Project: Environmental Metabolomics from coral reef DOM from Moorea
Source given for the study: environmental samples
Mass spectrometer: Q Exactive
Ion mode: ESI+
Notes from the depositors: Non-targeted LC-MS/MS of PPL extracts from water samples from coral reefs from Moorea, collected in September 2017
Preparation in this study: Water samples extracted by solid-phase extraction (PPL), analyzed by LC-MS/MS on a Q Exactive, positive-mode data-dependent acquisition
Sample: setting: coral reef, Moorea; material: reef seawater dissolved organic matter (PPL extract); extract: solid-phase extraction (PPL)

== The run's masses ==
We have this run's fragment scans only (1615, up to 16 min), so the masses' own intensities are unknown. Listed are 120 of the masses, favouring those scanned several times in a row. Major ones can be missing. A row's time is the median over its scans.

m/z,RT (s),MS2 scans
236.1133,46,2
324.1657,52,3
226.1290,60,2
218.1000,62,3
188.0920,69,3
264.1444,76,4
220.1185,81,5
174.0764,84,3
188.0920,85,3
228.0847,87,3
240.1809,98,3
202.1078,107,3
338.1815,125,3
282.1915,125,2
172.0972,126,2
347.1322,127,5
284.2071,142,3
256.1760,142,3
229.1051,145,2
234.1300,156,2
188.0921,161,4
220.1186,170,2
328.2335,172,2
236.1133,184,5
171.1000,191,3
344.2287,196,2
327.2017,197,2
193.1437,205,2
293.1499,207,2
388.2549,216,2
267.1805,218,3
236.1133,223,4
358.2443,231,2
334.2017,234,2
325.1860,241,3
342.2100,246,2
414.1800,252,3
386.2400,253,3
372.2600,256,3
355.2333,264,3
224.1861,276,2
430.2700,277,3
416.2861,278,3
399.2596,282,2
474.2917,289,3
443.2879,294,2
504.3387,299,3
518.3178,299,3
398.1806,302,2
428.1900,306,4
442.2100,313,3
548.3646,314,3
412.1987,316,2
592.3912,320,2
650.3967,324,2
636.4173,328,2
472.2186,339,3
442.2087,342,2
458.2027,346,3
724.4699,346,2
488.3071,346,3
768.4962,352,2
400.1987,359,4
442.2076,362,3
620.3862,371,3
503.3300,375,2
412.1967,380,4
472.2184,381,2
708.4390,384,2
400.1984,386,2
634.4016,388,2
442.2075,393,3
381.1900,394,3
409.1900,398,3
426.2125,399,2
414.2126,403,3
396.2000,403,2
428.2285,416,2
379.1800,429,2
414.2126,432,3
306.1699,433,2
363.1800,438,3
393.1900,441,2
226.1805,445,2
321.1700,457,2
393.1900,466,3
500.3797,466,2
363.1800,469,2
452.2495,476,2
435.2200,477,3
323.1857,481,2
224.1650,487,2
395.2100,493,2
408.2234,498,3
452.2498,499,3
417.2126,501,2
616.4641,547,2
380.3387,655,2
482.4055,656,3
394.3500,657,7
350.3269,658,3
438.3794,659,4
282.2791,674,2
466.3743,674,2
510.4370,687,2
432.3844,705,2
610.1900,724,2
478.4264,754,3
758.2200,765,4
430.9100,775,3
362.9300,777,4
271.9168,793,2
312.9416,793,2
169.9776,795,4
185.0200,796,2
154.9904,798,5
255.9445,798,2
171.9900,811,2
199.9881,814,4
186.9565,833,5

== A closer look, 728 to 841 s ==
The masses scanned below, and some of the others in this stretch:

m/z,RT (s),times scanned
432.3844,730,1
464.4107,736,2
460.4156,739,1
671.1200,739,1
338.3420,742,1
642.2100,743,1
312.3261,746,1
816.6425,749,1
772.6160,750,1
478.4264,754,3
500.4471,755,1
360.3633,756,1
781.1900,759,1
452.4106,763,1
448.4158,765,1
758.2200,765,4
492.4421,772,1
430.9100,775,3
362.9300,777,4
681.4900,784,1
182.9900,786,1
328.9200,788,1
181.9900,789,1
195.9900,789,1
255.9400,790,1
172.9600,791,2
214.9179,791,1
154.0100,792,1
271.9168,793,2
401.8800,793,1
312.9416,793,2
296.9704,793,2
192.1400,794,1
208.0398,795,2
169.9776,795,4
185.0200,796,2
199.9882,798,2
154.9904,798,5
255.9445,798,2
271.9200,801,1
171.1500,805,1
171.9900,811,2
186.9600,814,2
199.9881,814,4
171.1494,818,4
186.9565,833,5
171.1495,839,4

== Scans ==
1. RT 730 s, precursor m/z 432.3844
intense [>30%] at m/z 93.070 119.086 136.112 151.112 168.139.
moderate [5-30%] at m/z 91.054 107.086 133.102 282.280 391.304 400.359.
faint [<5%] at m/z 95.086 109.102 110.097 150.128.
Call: Likely formula C28H49NO2 ([M+H]+, ion C28H50NO2+). Confidence 0.73.
Assigned peaks: 400.359 = C27H46NO+; 168.139 = C10H18NO+; 151.112 = C10H15O+; 150.128 = C10H16N+; 136.112 = C9H14N+; 133.102 = C10H13+; 119.086 = C9H11+; 110.097 = C7H12N+; 109.102 = C8H13+; 107.086 = C8H11+; 95.086 = C7H11+; 93.070 = C7H9+; 91.054 = C7H7+

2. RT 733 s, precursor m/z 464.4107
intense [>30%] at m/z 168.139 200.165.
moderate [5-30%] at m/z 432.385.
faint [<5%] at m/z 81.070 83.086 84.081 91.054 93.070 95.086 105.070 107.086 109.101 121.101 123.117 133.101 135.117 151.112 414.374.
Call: The ion is C29H54NO3+. Confidence 0.98.
Assigned peaks: 432.385 = C28H50NO2+; 200.165 = C11H22NO2+; 168.139 = C10H18NO+; 81.070 = C6H9+

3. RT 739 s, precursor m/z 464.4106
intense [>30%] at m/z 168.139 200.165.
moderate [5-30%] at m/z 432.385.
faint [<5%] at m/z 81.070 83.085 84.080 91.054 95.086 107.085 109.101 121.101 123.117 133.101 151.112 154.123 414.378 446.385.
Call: The ion is C29H54NO3+. Confidence 0.98.
Assigned peaks: 432.385 = C28H50NO2+; 200.165 = C11H22NO2+; 168.139 = C10H18NO+

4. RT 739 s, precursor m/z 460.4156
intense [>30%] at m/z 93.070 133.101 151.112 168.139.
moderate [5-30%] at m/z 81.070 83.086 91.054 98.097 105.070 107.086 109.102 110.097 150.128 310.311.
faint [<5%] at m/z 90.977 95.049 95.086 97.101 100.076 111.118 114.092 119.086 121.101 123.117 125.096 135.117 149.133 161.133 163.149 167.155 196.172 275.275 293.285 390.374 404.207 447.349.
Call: The ion is C30H54NO2+. Confidence 0.97.
Assigned peaks: 310.311 = C20H40NO+; 293.285 = C20H37O+; 168.139 = C10H18NO+; 151.112 = C10H15O+; 150.128 = C10H16N+; 133.101 = C10H13+; 110.097 = C7H12N+; 109.102 = C8H13+; 107.086 = C8H11+; 105.070 = C8H9+; 98.097 = C6H12N+; 97.101 = C7H13+; 95.086 = C7H11+; 93.070 = C7H9+; 91.054 = C7H7+; 83.086 = C6H11+; 81.070 = C6H9+

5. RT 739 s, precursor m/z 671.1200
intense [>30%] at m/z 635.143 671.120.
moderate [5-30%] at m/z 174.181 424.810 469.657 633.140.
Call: Best ion formula, uncertain: C37H33BrClO5+. Confidence 0.54.
Assigned peaks: 671.120 = C37H33BrClO5+ precursor; 635.143 = C37H32BrO5+

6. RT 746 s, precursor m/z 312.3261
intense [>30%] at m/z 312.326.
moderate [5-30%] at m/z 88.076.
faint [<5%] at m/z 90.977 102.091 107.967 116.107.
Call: Likely formula C20H41NO ([M+H]+, ion C20H42NO+). Confidence 0.98.
Assigned peaks: 312.326 = C20H42NO+ precursor; 116.107 = C6H14NO+; 102.091 = C5H12NO+; 88.076 = C4H10NO+
Possible structures for C20H41NO [M+H]+ (probability): Icosanamide, CCCCCCCCCCCCCCCCCCCC(N)=O 22%; N-octadecylacetamide, CCCCCCCCCCCCCCCCCCNC(C)=O 4%; none of these 74%

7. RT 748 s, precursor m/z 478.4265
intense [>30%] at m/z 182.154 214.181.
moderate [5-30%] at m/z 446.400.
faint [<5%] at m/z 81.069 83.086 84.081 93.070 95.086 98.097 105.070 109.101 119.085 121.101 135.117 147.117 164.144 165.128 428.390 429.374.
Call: Likely formula C30H55NO3 ([M+H]+, ion C30H56NO3+). Confidence 0.95.
Assigned peaks: 446.400 = C29H52NO2+; 214.181 = C12H24NO2+; 182.154 = C11H20NO+; 81.069 = C6H9+

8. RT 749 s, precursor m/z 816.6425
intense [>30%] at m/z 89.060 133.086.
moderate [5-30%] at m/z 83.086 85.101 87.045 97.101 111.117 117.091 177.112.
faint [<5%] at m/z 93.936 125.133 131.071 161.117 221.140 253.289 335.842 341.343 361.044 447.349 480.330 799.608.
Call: Likely formula C42H86O13 ([M+NH4]+, ion C42H90NO13+). Confidence 0.97. Likely class: Organooxygen compounds.
Assigned peaks: 177.112 = C8H17O4+; 133.086 = C6H13O3+; 117.091 = C6H13O2+; 111.117 = C8H15+; 97.101 = C7H13+; 89.060 = C4H9O2+; 87.045 = C4H7O2+; 85.101 = C6H13+; 83.086 = C6H11+

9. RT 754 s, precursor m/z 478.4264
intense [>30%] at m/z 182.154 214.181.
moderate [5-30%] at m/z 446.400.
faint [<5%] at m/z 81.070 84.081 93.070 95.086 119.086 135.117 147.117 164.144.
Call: Likely formula C30H55NO3 ([M+H]+, ion C30H56NO3+). Confidence 0.95.
Assigned peaks: 446.400 = C29H52NO2+; 214.181 = C12H24NO2+; 182.154 = C11H20NO+

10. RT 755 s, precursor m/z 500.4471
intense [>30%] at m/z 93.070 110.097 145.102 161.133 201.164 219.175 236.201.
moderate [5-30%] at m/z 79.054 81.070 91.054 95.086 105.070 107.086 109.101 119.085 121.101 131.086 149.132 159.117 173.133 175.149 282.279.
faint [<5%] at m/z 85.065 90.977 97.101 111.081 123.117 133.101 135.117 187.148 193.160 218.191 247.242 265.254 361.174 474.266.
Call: The ion is C33H58NO2+. Confidence 0.91.
Assigned peaks: 282.279 = C18H36NO+; 236.201 = C15H26NO+; 219.175 = C15H23O+; 201.164 = C15H21+; 175.149 = C13H19+; 173.133 = C13H17+; 161.133 = C12H17+; 159.117 = C12H15+; 149.132 = C11H17+; 145.102 = C11H13+; 133.101 = C10H13+; 131.086 = C10H11+; 121.101 = C9H13+; 119.085 = C9H11+; 110.097 = C7H12N+; 109.101 = C8H13+; 107.086 = C8H11+; 105.070 = C8H9+; 95.086 = C7H11+; 93.070 = C7H9+; 91.054 = C7H7+; 81.070 = C6H9+; 79.054 = C6H7+

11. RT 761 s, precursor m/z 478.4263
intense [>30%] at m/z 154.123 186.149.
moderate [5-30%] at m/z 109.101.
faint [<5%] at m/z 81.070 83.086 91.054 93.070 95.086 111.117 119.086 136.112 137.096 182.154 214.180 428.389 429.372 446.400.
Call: Likely formula C30H55NO3 ([M+H]+, ion C30H56NO3+). Confidence 0.88.
Assigned peaks: 446.400 = C29H52NO2+; 186.149 = C10H20NO2+; 154.123 = C9H16NO+; 109.101 = C8H13+
Possible structures for C30H55NO3 [M+H]+ (probability): CCCCCCCCC=CCCCCCCCCCC(=O)NCC1(CC(=O)OC)CCCCC1 (in silico) 14%; none of these 86%

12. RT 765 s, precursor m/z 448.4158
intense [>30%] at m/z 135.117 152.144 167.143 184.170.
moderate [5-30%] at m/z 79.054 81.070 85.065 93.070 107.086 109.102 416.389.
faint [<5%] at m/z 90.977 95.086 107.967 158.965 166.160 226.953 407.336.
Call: Likely formula C29H53NO2 ([M+H]+, ion C29H54NO2+). Confidence 0.76.
Assigned peaks: 416.389 = C28H50NO+; 184.170 = C11H22NO+; 167.143 = C11H19O+; 152.144 = C10H18N+; 135.117 = C10H15+; 109.102 = C8H13+; 107.086 = C8H11+; 93.070 = C7H9+; 85.065 = C5H9O+; 81.070 = C6H9+; 79.054 = C6H7+

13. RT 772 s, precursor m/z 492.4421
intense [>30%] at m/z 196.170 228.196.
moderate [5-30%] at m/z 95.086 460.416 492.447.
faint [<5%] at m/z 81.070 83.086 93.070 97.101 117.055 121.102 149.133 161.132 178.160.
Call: The ion is C31H58NO3+. Confidence 0.97.
Assigned peaks: 492.447 = C31H58NO3+ precursor; 460.416 = C30H54NO2+; 228.196 = C13H26NO2+; 196.170 = C12H22NO+; 95.086 = C7H11+; 81.070 = C6H9+

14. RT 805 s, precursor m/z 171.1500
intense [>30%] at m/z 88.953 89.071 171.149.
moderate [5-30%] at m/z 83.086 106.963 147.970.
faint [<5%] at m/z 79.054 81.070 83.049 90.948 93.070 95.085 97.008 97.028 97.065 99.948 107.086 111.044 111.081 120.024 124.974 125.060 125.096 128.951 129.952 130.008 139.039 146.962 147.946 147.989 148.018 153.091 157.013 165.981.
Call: Likely formula C9H18N2O ([M+H]+, ion C9H19N2O+). Confidence 0.95.
Assigned peaks: 171.149 = C9H19N2O+ precursor; 89.071 = C3H9N2O+; 83.086 = C6H11+

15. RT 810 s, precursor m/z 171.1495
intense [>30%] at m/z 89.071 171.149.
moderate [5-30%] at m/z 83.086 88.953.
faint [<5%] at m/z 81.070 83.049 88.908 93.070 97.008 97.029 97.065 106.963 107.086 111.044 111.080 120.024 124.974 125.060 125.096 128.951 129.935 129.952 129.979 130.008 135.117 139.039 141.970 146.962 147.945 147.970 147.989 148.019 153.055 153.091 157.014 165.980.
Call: Likely formula C9H18N2O ([M+H]+, ion C9H19N2O+). Confidence 0.96.
Assigned peaks: 171.149 = C9H19N2O+ precursor; 97.065 = C6H9O+; 89.071 = C3H9N2O+; 83.086 = C6H11+

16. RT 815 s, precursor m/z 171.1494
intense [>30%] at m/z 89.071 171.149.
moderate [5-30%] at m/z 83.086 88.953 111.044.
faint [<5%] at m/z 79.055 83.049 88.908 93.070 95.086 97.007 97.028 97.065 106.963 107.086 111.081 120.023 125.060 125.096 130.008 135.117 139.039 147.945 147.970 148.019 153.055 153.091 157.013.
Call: Likely formula C9H18N2O ([M+H]+, ion C9H19N2O+). Confidence 0.96.
Assigned peaks: 171.149 = C9H19N2O+ precursor; 89.071 = C3H9N2O+; 83.086 = C6H11+

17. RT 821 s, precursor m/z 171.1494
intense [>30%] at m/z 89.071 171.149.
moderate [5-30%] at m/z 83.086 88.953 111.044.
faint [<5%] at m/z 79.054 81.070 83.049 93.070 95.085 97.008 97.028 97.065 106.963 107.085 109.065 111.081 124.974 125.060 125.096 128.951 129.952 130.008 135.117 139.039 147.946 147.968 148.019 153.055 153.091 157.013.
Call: Likely formula C9H18N2O ([M+H]+, ion C9H19N2O+). Confidence 0.96.
Assigned peaks: 171.149 = C9H19N2O+ precursor; 97.065 = C6H9O+; 89.071 = C3H9N2O+; 83.086 = C6H11+

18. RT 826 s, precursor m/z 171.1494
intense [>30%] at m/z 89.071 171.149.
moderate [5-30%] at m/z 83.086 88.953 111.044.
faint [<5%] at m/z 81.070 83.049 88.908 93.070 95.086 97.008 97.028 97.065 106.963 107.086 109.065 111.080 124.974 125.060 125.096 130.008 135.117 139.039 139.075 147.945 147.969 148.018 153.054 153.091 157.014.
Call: Likely formula C9H18N2O ([M+H]+, ion C9H19N2O+). Confidence 0.96.
Assigned peaks: 171.149 = C9H19N2O+ precursor; 111.080 = C7H11O+; 97.065 = C6H9O+; 93.070 = C7H9+; 89.071 = C3H9N2O+; 83.086 = C6H11+

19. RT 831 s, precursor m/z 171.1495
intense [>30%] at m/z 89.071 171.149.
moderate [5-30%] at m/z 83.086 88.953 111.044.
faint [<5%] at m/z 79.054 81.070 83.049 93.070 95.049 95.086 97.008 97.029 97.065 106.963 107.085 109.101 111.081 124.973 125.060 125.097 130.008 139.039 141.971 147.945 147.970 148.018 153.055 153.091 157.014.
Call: Likely formula C9H18N2O ([M+H]+, ion C9H19N2O+). Confidence 0.96.
Assigned peaks: 171.149 = C9H19N2O+ precursor; 125.097 = C8H13O+; 107.085 = C8H11+; 93.070 = C7H9+; 89.071 = C3H9N2O+; 83.086 = C6H11+

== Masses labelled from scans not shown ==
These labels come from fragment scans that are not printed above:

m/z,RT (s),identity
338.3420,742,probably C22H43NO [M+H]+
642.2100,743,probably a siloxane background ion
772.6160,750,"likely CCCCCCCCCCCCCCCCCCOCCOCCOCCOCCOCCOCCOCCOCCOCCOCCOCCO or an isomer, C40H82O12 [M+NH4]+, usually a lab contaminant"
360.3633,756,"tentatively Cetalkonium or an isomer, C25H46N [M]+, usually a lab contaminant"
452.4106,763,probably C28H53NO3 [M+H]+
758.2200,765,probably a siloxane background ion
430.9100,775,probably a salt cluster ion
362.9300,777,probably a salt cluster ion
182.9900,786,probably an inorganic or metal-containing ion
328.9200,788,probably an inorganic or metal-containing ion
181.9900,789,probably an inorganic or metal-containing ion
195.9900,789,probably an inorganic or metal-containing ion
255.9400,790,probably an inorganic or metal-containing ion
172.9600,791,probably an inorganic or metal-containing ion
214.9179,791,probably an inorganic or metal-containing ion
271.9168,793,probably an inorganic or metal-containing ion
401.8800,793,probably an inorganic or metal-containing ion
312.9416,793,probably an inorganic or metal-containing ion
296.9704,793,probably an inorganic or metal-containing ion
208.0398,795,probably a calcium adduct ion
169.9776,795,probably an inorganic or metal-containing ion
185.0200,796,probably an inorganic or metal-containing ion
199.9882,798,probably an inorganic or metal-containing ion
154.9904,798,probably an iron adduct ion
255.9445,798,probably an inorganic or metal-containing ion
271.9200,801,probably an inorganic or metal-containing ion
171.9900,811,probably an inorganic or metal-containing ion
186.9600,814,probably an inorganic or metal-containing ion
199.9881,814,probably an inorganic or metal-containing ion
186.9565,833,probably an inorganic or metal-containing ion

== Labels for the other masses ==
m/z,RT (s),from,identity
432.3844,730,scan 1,probably C28H49NO2 [M+H]+
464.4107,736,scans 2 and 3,C29H54NO3+
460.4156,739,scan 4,C30H54NO2+
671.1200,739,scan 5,tentatively C37H33BrClO5+
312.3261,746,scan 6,probably C20H41NO [M+H]+
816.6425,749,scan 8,probably C42H86O13 [M+NH4]+
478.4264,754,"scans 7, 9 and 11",probably C30H55NO3 [M+H]+
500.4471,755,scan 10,C33H58NO2+
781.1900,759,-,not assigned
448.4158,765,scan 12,probably C29H53NO2 [M+H]+
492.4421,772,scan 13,C31H58NO3+
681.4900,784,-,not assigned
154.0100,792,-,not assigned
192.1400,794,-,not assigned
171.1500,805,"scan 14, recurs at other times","probably C9H18N2O [M+H]+ (perhaps background, or a peak's tail)"
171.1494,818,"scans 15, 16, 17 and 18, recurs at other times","probably C9H18N2O [M+H]+ (perhaps background, or a peak's tail)"
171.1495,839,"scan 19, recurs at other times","probably C9H18N2O [M+H]+ (perhaps background, or a peak's tail)"